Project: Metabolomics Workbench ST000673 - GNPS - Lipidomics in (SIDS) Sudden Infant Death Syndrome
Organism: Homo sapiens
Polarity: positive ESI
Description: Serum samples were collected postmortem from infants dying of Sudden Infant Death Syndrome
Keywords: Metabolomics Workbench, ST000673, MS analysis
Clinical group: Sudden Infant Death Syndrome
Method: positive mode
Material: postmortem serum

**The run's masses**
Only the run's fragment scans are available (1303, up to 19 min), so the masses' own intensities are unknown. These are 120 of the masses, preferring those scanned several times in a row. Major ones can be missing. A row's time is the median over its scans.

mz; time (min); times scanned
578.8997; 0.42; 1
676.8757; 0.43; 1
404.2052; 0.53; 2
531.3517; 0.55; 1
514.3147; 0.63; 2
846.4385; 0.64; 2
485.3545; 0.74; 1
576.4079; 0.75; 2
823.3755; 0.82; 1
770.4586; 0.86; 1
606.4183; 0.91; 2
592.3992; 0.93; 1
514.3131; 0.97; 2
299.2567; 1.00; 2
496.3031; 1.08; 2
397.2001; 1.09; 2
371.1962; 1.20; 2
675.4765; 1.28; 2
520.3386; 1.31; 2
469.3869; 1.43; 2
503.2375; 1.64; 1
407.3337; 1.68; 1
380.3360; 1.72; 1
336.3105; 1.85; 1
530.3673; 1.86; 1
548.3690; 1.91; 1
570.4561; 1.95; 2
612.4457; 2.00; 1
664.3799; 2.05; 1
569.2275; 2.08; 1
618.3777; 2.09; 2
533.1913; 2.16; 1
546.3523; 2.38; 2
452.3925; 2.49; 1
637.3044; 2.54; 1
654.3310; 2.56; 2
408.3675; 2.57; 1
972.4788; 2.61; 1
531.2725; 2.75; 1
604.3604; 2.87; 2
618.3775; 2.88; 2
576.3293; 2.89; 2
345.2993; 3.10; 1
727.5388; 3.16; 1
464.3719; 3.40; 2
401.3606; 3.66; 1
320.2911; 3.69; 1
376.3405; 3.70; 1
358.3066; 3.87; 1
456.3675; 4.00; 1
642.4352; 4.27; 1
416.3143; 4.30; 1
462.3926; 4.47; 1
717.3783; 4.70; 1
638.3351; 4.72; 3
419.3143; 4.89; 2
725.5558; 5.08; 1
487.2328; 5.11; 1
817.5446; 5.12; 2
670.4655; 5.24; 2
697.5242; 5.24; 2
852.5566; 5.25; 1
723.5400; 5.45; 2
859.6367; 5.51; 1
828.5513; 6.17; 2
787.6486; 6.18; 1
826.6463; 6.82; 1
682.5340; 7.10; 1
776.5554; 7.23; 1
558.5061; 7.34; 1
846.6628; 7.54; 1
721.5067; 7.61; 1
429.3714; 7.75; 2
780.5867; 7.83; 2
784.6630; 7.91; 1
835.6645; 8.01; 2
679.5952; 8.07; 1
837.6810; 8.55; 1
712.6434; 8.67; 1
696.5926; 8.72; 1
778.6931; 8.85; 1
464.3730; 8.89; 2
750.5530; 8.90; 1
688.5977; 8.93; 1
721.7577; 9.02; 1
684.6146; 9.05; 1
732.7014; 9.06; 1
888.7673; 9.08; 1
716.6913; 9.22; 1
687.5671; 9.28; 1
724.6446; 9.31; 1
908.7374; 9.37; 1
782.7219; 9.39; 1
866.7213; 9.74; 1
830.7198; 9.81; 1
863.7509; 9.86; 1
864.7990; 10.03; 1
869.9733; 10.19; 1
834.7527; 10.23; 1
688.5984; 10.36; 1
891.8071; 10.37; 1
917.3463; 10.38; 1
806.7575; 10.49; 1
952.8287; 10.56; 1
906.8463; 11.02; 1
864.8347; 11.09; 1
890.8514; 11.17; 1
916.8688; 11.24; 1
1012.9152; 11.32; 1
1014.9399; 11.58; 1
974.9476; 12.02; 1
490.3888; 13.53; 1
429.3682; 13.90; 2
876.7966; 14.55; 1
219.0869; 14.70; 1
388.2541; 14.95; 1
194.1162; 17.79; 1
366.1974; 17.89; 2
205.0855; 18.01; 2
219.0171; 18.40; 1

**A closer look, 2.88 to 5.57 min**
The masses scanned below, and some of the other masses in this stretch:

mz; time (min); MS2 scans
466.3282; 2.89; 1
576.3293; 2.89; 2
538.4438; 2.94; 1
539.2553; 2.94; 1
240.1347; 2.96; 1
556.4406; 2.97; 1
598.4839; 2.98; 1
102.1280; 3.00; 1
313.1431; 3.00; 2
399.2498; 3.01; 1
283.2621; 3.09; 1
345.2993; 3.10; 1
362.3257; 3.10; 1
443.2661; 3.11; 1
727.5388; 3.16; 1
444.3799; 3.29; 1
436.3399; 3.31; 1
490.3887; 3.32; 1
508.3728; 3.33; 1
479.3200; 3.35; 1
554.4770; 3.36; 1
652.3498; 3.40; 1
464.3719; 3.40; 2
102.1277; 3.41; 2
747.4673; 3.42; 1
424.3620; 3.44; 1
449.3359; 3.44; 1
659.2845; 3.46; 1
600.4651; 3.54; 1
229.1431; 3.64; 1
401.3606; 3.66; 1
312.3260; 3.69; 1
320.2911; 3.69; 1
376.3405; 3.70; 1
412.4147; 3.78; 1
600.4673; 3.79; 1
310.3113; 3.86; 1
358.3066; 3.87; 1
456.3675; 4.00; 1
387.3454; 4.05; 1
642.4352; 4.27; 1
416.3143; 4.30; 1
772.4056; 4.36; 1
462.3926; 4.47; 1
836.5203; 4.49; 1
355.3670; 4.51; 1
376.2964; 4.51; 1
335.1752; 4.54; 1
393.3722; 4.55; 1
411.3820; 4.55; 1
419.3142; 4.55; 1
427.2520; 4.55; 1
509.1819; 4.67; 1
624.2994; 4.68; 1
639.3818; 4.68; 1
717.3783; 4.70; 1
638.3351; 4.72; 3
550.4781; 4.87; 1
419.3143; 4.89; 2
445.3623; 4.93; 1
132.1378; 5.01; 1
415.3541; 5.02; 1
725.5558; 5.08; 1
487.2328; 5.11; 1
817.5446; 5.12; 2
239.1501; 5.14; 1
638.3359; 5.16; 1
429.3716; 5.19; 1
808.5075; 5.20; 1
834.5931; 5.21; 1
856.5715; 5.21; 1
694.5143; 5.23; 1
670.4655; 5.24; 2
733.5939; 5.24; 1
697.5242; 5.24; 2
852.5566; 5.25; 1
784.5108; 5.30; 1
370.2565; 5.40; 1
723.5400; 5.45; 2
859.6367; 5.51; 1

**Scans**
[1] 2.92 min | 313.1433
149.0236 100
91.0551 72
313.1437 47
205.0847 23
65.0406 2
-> [M+H]+ of C19H20O4; probably Benzyl butyl phthalate, CCCCOC(=O)c1ccccc1C(=O)OCc1ccccc1 or a near isomer. Likely class: Benzene and substituted derivatives.
Ranked candidates for C19H20O4 [M+H]+:
  0.45 Benzyl butyl phthalate, CCCCOC(=O)c1ccccc1C(=O)OCc1ccccc1
  0.55 none of these

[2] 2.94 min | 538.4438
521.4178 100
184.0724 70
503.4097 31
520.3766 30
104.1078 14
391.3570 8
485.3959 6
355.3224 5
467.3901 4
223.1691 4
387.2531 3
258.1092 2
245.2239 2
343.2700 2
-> Mass differences fit NH3 to 521.4178, H2O + NH3 to 503.4097. Low-mass fragments fit 104.1078 C5H14NO+.

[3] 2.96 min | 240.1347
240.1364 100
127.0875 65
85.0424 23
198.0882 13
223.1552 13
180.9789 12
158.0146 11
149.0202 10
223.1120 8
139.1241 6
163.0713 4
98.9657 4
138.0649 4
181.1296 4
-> Mass differences fit C3H6 to 198.0882. Low-mass fragments fit 127.0875 C6H11N2O+.

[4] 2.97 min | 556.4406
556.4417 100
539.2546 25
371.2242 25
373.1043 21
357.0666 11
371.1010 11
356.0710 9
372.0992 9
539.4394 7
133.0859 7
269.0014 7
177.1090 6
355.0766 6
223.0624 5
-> Tentative composition C28H62NO9+. A better scan would help confirm this.

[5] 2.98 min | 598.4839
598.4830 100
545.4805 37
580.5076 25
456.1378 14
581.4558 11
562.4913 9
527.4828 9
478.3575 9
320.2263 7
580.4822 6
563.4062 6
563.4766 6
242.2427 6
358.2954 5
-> Tentative composition C31H68NO9+. A better scan would help confirm this.

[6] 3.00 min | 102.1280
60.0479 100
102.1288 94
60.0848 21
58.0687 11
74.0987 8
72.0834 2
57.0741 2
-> Tentative composition C6H16N+.

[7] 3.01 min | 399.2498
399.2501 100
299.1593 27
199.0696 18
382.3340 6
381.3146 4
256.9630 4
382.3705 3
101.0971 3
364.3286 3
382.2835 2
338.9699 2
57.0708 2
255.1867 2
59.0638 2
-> [M+H]+ of C18H39O7P; best candidate, uncertain: Tri(butoxyethyl)phosphate, CCCCOCCOP(=O)(OCCOCCCC)OCCOCCCC.

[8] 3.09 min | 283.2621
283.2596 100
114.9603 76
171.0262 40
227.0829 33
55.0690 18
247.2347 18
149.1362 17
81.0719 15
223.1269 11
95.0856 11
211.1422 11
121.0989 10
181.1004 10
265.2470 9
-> Low-mass fragments fit 95.0856 C7H11+.

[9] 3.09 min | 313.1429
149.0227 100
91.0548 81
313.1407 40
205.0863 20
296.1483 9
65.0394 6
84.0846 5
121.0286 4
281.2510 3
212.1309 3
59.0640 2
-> [M+H]+ of C19H20O4; probably Benzyl butyl phthalate, CCCCOC(=O)c1ccccc1C(=O)OCc1ccccc1 or a near isomer.
Ranked candidates for C19H20O4 [M+H]+:
  0.45 Benzyl butyl phthalate, CCCCOC(=O)c1ccccc1C(=O)OCc1ccccc1
  0.55 none of these

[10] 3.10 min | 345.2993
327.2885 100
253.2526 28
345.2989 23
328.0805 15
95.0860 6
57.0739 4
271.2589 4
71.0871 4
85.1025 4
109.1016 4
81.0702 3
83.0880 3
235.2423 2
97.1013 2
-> Mass differences fit H2O to 327.2885. Tentatively the lipid MG 17:0 (C20H40O4, [M+H]+).

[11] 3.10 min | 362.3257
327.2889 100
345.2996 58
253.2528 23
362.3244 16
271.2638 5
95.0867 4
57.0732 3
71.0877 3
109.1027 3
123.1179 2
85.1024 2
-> Appears at about the same time as scan 10, and the two masses fit one molecule, C20H40O4, as [M+H]+ there and [M+NH4]+ here. Mass differences fit NH3 to 345.2996, H2O + NH3 to 327.2889. Likely the lipid MG 17:0 (C20H40O4, [M+NH4]+).

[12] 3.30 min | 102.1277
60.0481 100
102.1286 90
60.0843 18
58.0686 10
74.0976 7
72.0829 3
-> Tentative composition C6H16N+.

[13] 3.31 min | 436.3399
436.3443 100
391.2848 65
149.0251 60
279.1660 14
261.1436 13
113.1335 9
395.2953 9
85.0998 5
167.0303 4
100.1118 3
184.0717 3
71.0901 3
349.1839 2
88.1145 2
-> Mass differences fit C2H7N to 391.2848. Tentative composition C26H46NO4+. This spectrum alone may not be enough to confirm it.

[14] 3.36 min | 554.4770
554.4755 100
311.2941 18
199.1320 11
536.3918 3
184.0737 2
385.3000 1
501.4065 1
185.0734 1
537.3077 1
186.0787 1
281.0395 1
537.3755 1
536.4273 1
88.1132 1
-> Tentative formulas, best first: C33H64NO5+, score 0.61.

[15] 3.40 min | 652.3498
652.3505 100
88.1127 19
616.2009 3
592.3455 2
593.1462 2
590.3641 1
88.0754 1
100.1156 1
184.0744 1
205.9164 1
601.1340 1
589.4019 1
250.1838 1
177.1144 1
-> Low-mass fragments fit 88.1127 C5H14N+, 88.0754 C4H10NO+.

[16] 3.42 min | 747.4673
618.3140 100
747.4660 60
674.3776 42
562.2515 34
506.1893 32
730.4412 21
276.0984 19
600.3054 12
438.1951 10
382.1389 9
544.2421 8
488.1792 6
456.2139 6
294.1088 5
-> Mass differences fit NH3 to 730.4412. Tentative formulas, best first: C43H63N4O7+, score 0.31.

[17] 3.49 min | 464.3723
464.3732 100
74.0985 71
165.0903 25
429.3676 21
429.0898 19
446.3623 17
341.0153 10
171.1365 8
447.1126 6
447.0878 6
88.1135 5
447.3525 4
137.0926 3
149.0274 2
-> Mass differences fit H2O to 446.3623. Tentative composition C28H50NO4+. A better scan would help confirm this.

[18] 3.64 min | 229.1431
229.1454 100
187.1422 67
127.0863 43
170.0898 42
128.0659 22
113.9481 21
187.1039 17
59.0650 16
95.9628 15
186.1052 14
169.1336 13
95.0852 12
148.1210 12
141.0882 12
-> Low-mass fragments fit 95.0852 C7H11+.

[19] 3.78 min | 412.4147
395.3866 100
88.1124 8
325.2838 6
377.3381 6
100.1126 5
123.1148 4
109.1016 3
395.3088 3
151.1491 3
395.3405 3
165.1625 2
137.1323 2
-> Composition C26H54NO2+; not identified further. A better scan would help confirm this.

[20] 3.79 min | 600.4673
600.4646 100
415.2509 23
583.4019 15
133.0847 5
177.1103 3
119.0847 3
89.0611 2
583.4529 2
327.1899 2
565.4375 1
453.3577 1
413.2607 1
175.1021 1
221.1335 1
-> Composition C30H66NO10+; not identified further.

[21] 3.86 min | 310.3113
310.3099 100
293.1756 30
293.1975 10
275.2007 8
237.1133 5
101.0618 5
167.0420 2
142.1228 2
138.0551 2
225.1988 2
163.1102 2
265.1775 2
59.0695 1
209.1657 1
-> Low-mass fragments fit 142.1228 C8H16NO+.

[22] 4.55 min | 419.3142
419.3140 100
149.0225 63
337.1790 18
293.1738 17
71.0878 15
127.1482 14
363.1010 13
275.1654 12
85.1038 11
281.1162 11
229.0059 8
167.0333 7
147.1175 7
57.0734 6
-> C26H43O4+; most likely C26H42O4 as [M+H]+. No structure assigned.

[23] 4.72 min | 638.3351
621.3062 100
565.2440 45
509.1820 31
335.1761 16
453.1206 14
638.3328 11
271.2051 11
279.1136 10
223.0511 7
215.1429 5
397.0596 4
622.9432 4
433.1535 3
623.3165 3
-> Tentative composition C33H54NO7P2+.

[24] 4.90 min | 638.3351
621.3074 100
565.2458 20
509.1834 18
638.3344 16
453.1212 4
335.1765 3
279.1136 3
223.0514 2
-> Mass differences fit NH3 to 621.3074. Tentative composition C33H54NO7P2+.
Ranked candidates for C33H50O7P2 [M+NH4]+:
  0.37 CC(C)(C)c1ccc(OP2OCC3(CO2)COP(=O)(Oc2ccc(C(C)(C)C)cc2C(C)(C)C)OC3)c(C(C)(C)C)c1
  0.63 none of these

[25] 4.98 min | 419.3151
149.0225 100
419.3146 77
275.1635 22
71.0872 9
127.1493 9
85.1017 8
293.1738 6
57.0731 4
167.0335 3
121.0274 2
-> [M+H]+ of C26H42O4; probably Diisononyl phthalate, CC(C)CCCCCCOC(=O)c1ccccc1C(=O)OCCCCCCC(C)C or a near isomer. Likely class: Benzene and substituted derivatives.
Ranked candidates for C26H42O4 [M+H]+:
  0.38 Diisononyl phthalate, CC(C)CCCCCCOC(=O)c1ccccc1C(=O)OCCCCCCC(C)C
  0.08 Bis(3,5,5-trimethylhexyl) phthalate, CC(CCOC(=O)c1ccccc1C(=O)OCCC(C)CC(C)(C)C)CC(C)(C)C
  0.54 none of these

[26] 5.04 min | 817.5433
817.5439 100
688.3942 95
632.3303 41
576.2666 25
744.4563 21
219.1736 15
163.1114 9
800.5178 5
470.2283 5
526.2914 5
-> Tentative composition C48H73N4O7+. A better scan would help confirm this.

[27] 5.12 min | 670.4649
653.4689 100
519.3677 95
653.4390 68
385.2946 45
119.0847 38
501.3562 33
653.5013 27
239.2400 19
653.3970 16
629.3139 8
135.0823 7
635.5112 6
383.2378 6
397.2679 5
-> Mass differences fit NH3 to 653.4390. Tentative composition C40H64NO7+. A better scan would help confirm this.
Ranked candidates for C40H60O7 [M+NH4]+:
  0.20 CCCCCCCCCCCCCCCCCC(=O)OCC(O)C1OC(c2ccc(C)cc2)OC2COC(c3ccc(C)cc3)OC21
  0.80 none of these

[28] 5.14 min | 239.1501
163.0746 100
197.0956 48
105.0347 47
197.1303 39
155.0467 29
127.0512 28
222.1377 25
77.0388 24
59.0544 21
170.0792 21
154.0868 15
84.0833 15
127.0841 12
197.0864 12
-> Low-mass fragments fit 154.0868 C8H12NO2+, 77.0388 C6H5+.

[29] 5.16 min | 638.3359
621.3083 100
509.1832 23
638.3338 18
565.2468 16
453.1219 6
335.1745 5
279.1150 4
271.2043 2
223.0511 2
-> Mass differences fit NH3 to 621.3083. Tentative composition C33H54NO7P2+.
Ranked candidates for C33H50O7P2 [M+NH4]+:
  0.37 CC(C)(C)c1ccc(OP2OCC3(CO2)COP(=O)(Oc2ccc(C(C)(C)C)cc2C(C)(C)C)OC3)c(C(C)(C)C)c1
  0.63 none of these

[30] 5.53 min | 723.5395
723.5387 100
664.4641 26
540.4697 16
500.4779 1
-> Tentatively the lipid SM 34:2;O2 (C39H77N2O6P, [M+Na]+).

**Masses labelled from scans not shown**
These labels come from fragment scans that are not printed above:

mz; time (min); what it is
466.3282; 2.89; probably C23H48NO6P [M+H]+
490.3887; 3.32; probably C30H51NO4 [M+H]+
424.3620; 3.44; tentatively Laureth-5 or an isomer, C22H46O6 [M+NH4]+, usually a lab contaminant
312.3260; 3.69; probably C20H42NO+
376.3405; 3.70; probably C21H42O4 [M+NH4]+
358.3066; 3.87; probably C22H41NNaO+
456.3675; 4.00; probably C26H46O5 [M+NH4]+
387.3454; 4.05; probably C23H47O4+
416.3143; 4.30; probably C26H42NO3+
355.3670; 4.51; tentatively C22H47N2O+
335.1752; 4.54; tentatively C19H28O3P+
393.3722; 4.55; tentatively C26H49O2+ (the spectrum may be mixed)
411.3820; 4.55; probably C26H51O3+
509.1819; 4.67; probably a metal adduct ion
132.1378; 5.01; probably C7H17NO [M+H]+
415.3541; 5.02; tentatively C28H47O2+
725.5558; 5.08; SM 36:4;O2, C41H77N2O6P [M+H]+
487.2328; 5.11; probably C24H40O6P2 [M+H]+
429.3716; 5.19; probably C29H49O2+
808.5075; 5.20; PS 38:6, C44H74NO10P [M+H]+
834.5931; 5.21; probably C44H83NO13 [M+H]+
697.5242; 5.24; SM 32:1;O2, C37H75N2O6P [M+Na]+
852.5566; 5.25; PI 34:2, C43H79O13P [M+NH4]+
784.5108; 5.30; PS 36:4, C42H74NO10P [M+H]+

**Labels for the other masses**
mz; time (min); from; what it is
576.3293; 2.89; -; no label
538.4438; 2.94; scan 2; no label
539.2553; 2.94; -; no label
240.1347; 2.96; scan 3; no label
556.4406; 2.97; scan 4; tentatively C28H62NO9+
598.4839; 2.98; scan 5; tentatively C31H68NO9+
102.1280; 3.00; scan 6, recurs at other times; tentatively C6H16N+ (perhaps background, or a peak's tail)
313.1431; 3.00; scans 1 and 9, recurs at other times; likely Benzyl butyl phthalate or an isomer, C19H20O4 [M+H]+, usually a lab contaminant (perhaps background, or a peak's tail)
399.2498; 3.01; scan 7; tentatively Tri(butoxyethyl)phosphate, C18H39O7P [M+H]+, usually a lab contaminant
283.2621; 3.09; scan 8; no label
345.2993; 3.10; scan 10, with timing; probably [M+H]+ of the molecule that gives 362.3257 (likely MG 17:0)
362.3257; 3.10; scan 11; likely MG 17:0, C20H40O4 [M+NH4]+
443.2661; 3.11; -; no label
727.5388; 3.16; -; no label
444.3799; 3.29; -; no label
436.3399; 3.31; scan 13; tentatively C26H46NO4+
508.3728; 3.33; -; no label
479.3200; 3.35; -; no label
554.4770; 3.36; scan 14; no label
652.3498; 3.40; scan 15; no label
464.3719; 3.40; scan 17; tentatively C28H50NO4+
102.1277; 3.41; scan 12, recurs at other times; tentatively C6H16N+ (perhaps background, or a peak's tail)
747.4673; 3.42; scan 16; no label
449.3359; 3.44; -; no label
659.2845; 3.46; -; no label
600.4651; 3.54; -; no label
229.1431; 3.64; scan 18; no label
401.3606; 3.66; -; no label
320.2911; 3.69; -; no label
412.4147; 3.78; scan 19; probably C26H54NO2+
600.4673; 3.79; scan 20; probably C30H66NO10+
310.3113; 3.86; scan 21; no label
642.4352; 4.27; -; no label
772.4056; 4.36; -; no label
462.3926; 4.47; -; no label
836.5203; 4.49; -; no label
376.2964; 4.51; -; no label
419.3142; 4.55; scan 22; probably C26H42O4 [M+H]+
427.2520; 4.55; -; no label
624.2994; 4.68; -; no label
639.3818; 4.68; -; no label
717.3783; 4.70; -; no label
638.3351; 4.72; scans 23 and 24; tentatively C33H54NO7P2+
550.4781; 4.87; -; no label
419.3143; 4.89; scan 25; likely Diisononyl phthalate or an isomer, C26H42O4 [M+H]+, usually a lab contaminant
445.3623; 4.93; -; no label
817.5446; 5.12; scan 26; tentatively C48H73N4O7+
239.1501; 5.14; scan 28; no label
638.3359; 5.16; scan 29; tentatively C33H54NO7P2+
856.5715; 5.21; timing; probably [M+Na]+ of the molecule that gives 834.5931 (C44H83NO13)
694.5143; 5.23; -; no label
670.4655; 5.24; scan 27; tentatively C40H64NO7+
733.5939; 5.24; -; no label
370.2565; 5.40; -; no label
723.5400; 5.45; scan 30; tentatively SM 34:2;O2, C39H77N2O6P [M+Na]+
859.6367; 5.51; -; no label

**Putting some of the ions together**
- At 3.10 min, 2 masses probably come from one molecule, likely MG 17:0 (C20H40O4): 362.3257 [M+NH4]+ and 345.2993 [M+H]+.
- At 5.21 min, 2 masses probably come from one molecule, C44H83NO13: 834.5931 [M+H]+ and 856.5715 [M+Na]+.